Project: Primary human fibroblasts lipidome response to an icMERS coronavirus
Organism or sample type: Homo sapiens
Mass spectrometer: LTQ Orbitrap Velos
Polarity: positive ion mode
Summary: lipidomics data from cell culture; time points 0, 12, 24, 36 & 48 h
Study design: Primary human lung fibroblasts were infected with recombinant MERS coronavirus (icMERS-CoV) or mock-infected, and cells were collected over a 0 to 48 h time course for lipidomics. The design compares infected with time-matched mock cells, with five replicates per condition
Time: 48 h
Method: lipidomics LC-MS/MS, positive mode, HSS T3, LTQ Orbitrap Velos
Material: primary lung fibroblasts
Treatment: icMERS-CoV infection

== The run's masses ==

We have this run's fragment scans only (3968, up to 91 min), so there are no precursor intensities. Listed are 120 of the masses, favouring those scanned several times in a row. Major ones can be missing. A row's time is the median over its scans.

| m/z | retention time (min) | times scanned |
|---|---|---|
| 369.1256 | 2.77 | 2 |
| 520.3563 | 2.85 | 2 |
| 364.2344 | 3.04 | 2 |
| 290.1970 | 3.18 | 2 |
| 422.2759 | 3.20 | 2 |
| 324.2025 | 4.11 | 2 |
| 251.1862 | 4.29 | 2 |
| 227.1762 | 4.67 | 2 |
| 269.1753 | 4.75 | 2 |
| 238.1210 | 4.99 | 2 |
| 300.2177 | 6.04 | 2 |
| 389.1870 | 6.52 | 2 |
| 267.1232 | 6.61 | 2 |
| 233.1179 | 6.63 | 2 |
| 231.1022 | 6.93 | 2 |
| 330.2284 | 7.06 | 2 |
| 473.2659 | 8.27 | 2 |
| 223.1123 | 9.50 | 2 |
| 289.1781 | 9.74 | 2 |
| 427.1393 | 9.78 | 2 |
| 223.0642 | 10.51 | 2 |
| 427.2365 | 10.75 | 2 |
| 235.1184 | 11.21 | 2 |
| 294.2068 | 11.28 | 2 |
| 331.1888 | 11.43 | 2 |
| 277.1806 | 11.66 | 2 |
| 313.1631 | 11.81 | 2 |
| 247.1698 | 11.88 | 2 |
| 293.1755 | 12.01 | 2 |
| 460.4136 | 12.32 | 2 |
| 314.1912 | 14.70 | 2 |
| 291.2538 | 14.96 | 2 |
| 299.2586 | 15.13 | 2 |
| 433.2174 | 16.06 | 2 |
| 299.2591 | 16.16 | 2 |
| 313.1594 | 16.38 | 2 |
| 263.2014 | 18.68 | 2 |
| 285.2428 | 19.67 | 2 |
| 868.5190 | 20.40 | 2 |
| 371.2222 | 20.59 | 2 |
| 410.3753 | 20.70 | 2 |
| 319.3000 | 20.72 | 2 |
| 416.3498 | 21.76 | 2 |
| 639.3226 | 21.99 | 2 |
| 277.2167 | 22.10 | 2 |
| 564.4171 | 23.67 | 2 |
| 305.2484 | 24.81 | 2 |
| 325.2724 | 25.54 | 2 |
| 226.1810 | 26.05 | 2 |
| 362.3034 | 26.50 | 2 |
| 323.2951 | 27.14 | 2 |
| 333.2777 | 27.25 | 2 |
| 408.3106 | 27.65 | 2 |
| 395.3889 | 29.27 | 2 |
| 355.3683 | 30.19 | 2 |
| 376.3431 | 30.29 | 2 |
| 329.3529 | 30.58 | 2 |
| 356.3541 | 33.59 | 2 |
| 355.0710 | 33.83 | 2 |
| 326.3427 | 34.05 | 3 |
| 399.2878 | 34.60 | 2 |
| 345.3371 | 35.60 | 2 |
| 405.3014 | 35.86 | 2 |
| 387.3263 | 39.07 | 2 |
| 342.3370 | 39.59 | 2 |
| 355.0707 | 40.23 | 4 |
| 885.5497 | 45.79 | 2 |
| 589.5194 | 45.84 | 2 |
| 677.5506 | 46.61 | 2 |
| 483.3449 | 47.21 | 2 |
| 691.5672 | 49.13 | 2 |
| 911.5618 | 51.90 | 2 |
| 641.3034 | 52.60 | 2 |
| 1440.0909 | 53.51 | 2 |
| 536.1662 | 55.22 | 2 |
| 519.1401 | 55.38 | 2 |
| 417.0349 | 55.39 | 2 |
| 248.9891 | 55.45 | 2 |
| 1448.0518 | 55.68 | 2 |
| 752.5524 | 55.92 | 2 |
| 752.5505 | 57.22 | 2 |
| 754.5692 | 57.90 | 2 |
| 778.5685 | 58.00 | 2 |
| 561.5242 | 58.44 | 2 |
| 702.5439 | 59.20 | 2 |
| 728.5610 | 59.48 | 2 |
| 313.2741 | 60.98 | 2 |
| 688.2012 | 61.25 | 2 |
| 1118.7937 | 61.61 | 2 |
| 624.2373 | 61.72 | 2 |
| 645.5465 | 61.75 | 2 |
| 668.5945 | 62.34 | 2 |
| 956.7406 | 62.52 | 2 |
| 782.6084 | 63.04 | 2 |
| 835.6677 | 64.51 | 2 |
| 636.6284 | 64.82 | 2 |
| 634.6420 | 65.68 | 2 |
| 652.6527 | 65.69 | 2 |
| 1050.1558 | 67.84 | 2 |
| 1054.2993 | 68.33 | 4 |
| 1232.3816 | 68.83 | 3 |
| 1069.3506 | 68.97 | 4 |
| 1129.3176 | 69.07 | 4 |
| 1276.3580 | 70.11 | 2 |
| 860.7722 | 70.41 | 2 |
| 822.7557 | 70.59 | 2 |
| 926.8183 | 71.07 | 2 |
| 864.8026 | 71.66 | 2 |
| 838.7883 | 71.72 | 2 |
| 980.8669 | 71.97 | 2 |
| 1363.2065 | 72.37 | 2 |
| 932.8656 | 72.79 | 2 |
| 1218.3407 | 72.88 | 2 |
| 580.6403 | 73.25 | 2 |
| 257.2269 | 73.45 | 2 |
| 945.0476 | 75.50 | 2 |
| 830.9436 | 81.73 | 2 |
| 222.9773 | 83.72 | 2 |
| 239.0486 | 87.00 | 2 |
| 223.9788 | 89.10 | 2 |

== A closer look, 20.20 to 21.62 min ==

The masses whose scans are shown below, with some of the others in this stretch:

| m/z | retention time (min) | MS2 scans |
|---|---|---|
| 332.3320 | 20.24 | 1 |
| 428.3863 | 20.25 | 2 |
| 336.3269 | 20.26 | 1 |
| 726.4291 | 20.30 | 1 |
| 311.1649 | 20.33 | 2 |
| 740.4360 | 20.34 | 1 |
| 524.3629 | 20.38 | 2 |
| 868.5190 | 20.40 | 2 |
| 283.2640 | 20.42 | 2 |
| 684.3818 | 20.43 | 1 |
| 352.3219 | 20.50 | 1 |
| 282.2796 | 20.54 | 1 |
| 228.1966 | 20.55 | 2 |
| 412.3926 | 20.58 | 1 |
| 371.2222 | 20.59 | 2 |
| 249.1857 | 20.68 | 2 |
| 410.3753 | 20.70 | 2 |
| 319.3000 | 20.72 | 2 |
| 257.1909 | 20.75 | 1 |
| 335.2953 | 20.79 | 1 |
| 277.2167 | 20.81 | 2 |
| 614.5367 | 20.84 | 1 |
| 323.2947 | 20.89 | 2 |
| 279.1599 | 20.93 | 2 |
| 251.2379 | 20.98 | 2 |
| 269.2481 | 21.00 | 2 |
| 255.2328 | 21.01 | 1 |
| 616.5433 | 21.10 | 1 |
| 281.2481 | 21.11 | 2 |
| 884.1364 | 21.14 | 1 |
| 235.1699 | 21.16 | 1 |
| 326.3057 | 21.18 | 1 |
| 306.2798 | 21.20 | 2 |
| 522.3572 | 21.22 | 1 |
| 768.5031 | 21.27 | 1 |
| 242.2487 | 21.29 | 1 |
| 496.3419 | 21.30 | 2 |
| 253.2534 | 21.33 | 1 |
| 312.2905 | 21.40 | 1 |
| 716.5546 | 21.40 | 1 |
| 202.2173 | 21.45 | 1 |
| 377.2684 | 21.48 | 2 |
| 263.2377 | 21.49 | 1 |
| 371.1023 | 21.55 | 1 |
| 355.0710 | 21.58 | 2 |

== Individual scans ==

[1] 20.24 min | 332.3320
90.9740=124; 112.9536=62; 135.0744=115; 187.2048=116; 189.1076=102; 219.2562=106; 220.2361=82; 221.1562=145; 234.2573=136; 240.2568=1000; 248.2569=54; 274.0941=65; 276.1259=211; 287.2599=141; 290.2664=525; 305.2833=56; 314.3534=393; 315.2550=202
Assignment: Tentative composition C23H42N+. A better scan would help confirm this. Much of the strong signal is not assigned to this ion.

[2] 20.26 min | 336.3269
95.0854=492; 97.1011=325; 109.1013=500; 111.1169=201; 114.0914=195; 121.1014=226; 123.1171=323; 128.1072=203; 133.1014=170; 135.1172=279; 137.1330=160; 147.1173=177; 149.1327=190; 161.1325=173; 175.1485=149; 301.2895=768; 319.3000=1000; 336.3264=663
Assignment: Tentatively the lipid FA 22:2 amide (C22H41NO, [M+H]+).
Peak assignments:
  336.3264 = C22H42NO+ (precursor)
  319.3000 = C22H39O+
  301.2895 = C22H37+
  175.1485 = C13H19+
  161.1325 = C12H17+
  149.1327 = C11H17+
  147.1173 = C11H15+
  137.1330 = C10H17+
  135.1172 = C10H15+
  133.1014 = C10H13+
  128.1072 = C7H14NO+
  123.1171 = C9H15+
  121.1014 = C9H13+
  114.0914 = C6H12NO+
  111.1169 = C8H15+
  109.1013 = C8H13+
  97.1011 = C7H13+
  95.0854 = C7H11+

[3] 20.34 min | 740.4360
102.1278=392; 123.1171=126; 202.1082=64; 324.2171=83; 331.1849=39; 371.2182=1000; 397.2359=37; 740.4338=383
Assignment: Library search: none. Formula: undetermined. By mass alone: 123.1171 C9H15+, 102.1278 C6H16N+.

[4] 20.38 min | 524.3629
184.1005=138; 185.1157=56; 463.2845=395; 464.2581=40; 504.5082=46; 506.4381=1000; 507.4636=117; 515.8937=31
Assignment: Tentative composition C26H53NO7P+. The selected precursor is its M+2 isotope peak.

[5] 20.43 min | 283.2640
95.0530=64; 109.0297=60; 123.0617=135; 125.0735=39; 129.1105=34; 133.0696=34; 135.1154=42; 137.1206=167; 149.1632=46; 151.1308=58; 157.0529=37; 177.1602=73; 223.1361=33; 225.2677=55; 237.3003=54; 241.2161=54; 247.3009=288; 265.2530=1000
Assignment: Tentatively the lipid FA 18:1 (C18H34O2, [M+H]+).
Peak assignments:
  265.2530 = C18H33O+
  241.2161 = C15H29O2+

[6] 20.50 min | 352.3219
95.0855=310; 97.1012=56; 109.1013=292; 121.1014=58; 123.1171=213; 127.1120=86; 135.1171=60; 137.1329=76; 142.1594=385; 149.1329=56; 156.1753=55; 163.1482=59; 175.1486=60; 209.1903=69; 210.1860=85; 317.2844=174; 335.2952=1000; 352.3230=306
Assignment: Ion formula C22H42NO2+; adduct and structure open.
Peak assignments:
  352.3230 = C22H42NO2+ (precursor)
  335.2952 = C22H39O2+
  317.2844 = C22H37O+
  210.1860 = C13H24NO+
  209.1903 = C14H25O+
  175.1486 = C13H19+
  163.1482 = C12H19+
  156.1753 = C10H22N+
  149.1329 = C11H17+
  142.1594 = C9H20N+
  137.1329 = C10H17+
  135.1171 = C10H15+
  127.1120 = C8H15O+
  123.1171 = C9H15+
  121.1014 = C9H13+
  109.1013 = C8H13+
  97.1012 = C7H13+
  95.0855 = C7H11+

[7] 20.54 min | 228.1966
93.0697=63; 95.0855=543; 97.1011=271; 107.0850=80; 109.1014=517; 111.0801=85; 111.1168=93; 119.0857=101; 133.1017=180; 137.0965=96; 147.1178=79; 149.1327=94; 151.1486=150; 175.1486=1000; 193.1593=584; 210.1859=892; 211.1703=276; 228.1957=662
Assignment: Ion formula C13H26NO2+; adduct and structure open. Class: Fatty Acyls.
Peak assignments:
  228.1957 = C13H26NO2+ (precursor)
  211.1703 = C13H23O2+
  210.1859 = C13H24NO+
  193.1593 = C13H21O+
  175.1486 = C13H19+
  151.1486 = C11H19+
  149.1327 = C11H17+
  147.1178 = C11H15+
  133.1017 = C10H13+
  119.0857 = C9H11+
  111.1168 = C8H15+
  111.0801 = C7H11O+
  109.1014 = C8H13+
  107.0850 = C8H11+
  97.1011 = C7H13+
  95.0855 = C7H11+
  93.0697 = C7H9+

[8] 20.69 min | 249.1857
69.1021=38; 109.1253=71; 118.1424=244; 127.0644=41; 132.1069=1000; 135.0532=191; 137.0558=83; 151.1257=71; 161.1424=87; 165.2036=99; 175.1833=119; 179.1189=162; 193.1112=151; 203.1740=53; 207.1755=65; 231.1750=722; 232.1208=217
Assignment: Tentative composition C16H25O2+. Much of the strong signal is not assigned to this ion.

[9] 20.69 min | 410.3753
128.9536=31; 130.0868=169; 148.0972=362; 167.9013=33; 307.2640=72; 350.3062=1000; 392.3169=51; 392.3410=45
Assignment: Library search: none. Formula: undetermined. By mass alone: 148.0972 C6H14NO3+, 130.0868 C6H12NO2+.

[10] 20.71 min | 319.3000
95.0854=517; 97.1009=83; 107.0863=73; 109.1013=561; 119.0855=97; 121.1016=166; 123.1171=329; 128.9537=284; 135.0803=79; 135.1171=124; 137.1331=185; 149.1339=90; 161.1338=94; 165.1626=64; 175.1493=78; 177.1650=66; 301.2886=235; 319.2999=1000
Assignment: Ion formula C22H39O+; adduct and structure open.
Peak assignments:
  319.2999 = C22H39O+ (precursor)
  301.2886 = C22H37+
  177.1650 = C13H21+
  175.1493 = C13H19+
  161.1338 = C12H17+
  137.1331 = C10H17+
  135.1171 = C10H15+
  135.0803 = C9H11O+
  123.1171 = C9H15+
  121.1016 = C9H13+
  119.0855 = C9H11+
  109.1013 = C8H13+
  107.0863 = C8H11+
  97.1009 = C7H13+
  95.0854 = C7H11+

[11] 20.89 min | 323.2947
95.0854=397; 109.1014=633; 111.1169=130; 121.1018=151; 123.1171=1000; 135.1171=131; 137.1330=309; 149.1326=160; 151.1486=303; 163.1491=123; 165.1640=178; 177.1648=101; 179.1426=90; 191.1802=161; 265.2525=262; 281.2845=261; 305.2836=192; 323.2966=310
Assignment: Ion formula C21H39O2+; adduct and structure open. A better scan would help confirm this.
Peak assignments:
  323.2966 = C21H39O2+ (precursor)
  305.2836 = C21H37O+
  281.2845 = C19H37O+
  265.2525 = C18H33O+
  191.1802 = C14H23+
  179.1426 = C12H19O+
  177.1648 = C13H21+
  165.1640 = C12H21+
  163.1491 = C12H19+
  151.1486 = C11H19+
  149.1326 = C11H17+
  137.1330 = C10H17+
  135.1171 = C10H15+
  123.1171 = C9H15+
  121.1018 = C9H13+
  111.1169 = C8H15+
  109.1014 = C8H13+
  95.0854 = C7H11+

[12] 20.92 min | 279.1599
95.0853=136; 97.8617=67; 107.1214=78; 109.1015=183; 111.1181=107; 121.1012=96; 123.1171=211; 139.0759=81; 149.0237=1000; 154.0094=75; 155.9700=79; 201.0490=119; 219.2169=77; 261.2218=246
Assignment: Likely formula C16H22O4 ([M+H]+, ion C16H23O4+). Class: Benzene and substituted derivatives.
Peak assignments:
  149.0237 = C8H5O3+
  139.0759 = C8H11O2+
  123.1171 = C9H15+
  121.1012 = C9H13+
  109.1015 = C8H13+
  95.0853 = C7H11+

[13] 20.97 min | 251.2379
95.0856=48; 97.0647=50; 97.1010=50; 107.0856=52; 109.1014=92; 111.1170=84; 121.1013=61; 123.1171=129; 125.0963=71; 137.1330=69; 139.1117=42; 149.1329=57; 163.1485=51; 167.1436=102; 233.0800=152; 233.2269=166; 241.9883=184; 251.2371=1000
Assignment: Ion formula C17H31O+; adduct and structure open.
Peak assignments:
  251.2371 = C17H31O+ (precursor)
  233.2269 = C17H29+
  167.1436 = C11H19O+
  163.1485 = C12H19+
  149.1329 = C11H17+
  139.1117 = C9H15O+
  137.1330 = C10H17+
  125.0963 = C8H13O+
  123.1171 = C9H15+
  121.1013 = C9H13+
  111.1170 = C8H15+
  109.1014 = C8H13+
  107.0856 = C8H11+
  97.1010 = C7H13+
  97.0647 = C6H9O+
  95.0856 = C7H11+

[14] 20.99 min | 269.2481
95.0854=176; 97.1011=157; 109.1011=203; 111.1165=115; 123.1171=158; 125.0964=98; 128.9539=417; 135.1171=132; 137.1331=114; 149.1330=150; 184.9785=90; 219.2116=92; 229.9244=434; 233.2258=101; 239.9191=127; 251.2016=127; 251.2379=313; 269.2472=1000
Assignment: Likely formula C17H32O2 ([M+H]+, ion C17H33O2+).
Peak assignments:
  269.2472 = C17H33O2+ (precursor)
  251.2379 = C17H31O+
  233.2258 = C17H29+
  219.2116 = C16H27+
  137.1331 = C10H17+
  135.1171 = C10H15+
  125.0964 = C8H13O+
  123.1171 = C9H15+
  111.1165 = C8H15+
  109.1011 = C8H13+
  97.1011 = C7H13+
  95.0854 = C7H11+

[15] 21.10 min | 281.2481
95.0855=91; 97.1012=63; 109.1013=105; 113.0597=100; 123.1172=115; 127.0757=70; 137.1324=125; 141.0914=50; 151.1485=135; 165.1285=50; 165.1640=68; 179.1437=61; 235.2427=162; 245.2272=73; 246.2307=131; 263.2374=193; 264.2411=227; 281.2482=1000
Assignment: Ion formula C18H33O2+; adduct and structure open.
Peak assignments:
  281.2482 = C18H33O2+ (precursor)
  263.2374 = C18H31O+
  245.2272 = C18H29+
  235.2427 = C17H31+
  179.1437 = C12H19O+
  165.1640 = C12H21+
  165.1285 = C11H17O+
  151.1485 = C11H19+
  141.0914 = C8H13O2+
  137.1324 = C10H17+
  127.0757 = C7H11O2+
  123.1172 = C9H15+
  113.0597 = C6H9O2+
  109.1013 = C8H13+
  97.1012 = C7H13+
  95.0855 = C7H11+

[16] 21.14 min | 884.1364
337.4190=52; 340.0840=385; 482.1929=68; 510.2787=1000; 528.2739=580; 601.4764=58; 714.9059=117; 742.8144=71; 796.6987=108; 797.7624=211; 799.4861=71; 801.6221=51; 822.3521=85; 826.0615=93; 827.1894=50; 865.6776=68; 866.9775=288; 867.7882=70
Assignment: Tentative composition C25H41N7O20P3S+. A better scan would help confirm this.
Peak assignments:
  528.2739 = C24H41N4O7P+•

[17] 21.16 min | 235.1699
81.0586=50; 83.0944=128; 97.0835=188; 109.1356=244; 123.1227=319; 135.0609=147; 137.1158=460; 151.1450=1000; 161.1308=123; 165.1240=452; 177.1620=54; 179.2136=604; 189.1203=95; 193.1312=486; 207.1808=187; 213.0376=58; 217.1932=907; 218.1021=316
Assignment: Tentative composition C15H23O2+. A better scan would help confirm this. Much of the strong signal is not assigned to this ion.

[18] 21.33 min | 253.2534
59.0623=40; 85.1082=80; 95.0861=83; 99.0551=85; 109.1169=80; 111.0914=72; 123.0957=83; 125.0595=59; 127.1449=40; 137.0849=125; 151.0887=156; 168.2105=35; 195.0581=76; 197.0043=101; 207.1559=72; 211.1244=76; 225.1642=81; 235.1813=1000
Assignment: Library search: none. Formula: undetermined. By mass alone: 95.0861 C7H11+.

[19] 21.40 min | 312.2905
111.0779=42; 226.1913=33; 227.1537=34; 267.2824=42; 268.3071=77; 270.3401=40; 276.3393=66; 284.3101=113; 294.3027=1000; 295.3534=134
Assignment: Tentative composition C19H38NO2+. Much of the strong signal is not assigned to this ion.

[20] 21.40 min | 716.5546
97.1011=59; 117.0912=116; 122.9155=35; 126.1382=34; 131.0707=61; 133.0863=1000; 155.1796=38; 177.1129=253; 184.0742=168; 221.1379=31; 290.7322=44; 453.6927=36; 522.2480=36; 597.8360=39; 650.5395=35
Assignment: Likely formula C36H74O12 ([M+NH4]+, ion C36H78NO12+). Class: Organooxygen compounds.
Possible structures for C36H74O12 [M+NH4]+ (probability):
  CCCCCCCCCCCCCCOCCOCCOCCOCCOCCOCCOCCOCCOCCOCCOCCO, p=52%
  other, p=48%
Peak assignments:
  177.1129 = C8H17O4+
  133.0863 = C6H13O3+
  131.0707 = C6H11O3+
  117.0912 = C6H13O2+
  97.1011 = C7H13+

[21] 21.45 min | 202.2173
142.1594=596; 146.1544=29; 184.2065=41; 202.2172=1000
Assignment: Likely formula C12H27NO ([M+H]+, ion C12H28NO+).
Peak assignments:
  202.2172 = C12H28NO+ (precursor)
  184.2065 = C12H26N+
  146.1544 = C8H20NO+
  142.1594 = C9H20N+

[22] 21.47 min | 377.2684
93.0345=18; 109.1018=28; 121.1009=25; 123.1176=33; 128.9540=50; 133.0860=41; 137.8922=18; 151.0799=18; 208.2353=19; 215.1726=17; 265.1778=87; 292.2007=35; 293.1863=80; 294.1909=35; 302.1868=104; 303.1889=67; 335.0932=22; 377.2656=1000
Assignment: Tentative composition C21H38NaO4+. A better scan would help confirm this.
Peak assignments:
  377.2656 = C21H38NaO4+ (precursor)
  265.1778 = C14H26NaO3+
  123.1176 = C9H15+
  121.1009 = C9H13+
  109.1018 = C8H13+
  93.0345 = C6H5O+

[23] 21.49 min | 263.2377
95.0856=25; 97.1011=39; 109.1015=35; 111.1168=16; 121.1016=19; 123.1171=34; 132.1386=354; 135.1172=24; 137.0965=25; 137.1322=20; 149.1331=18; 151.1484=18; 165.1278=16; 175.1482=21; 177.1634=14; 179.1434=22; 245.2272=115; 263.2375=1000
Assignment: Ion formula C18H31O+; adduct and structure open.

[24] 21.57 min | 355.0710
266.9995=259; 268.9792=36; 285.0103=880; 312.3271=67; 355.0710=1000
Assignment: Reads as siloxane background ion.

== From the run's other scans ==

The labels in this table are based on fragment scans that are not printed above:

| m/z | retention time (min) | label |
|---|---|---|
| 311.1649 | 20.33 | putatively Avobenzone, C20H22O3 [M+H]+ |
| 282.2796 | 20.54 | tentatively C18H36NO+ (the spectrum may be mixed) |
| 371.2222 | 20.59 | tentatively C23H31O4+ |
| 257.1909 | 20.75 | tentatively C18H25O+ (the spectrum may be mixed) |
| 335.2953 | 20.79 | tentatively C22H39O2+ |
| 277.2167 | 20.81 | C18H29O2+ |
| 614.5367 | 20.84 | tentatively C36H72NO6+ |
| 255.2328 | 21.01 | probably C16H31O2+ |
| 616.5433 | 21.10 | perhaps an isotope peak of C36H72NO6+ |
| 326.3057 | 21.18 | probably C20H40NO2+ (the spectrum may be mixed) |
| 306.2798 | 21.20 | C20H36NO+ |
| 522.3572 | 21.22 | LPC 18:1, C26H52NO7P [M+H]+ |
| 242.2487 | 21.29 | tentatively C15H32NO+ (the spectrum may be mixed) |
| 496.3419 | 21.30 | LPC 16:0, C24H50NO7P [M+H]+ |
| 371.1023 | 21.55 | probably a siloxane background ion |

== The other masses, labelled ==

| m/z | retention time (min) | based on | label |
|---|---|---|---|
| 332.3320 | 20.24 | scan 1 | tentatively C23H42N+ (the spectrum may be mixed) |
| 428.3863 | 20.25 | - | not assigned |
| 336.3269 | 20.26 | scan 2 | tentatively FA 22:2 amide, C22H41NO [M+H]+, usually a lab contaminant |
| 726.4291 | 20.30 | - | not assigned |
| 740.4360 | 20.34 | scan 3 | not assigned |
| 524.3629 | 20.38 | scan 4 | perhaps an isotope peak of C26H53NO7P+ |
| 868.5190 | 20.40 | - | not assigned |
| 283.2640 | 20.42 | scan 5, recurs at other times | tentatively FA 18:1, C18H34O2 [M+H]+ (perhaps background, or a peak's tail) |
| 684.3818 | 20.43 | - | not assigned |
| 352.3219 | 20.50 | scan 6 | C22H42NO2+ |
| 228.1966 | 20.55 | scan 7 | C13H26NO2+ |
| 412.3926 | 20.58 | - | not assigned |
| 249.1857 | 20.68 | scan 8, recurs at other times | tentatively C16H25O2+ (the spectrum may be mixed) (perhaps background, or a peak's tail) |
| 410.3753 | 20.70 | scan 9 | not assigned |
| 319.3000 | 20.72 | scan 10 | C22H39O+ |
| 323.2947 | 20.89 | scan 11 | probably C21H39O2+ |
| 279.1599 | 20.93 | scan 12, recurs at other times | probably C16H22O4 [M+H]+ (perhaps background, or a peak's tail) |
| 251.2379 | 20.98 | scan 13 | C17H31O+ |
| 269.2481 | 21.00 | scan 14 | probably C17H32O2 [M+H]+ |
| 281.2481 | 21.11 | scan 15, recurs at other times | C18H33O2+ (perhaps background, or a peak's tail) |
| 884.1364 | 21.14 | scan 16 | tentatively C25H41N7O20P3S+ |
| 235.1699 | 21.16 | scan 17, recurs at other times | tentatively C15H23O2+ (the spectrum may be mixed) (perhaps background, or a peak's tail) |
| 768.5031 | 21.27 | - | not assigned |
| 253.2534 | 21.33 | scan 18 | not assigned |
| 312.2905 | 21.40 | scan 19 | tentatively C19H38NO2+ (the spectrum may be mixed) |
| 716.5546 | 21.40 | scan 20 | probably C36H74O12 [M+NH4]+ |
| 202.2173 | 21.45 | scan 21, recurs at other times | probably C12H27NO [M+H]+ (perhaps background, or a peak's tail) |
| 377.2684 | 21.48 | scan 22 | tentatively C21H38NaO4+ |
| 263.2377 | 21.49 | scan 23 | probably C18H31O+ |
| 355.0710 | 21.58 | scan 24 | probably a siloxane background ion |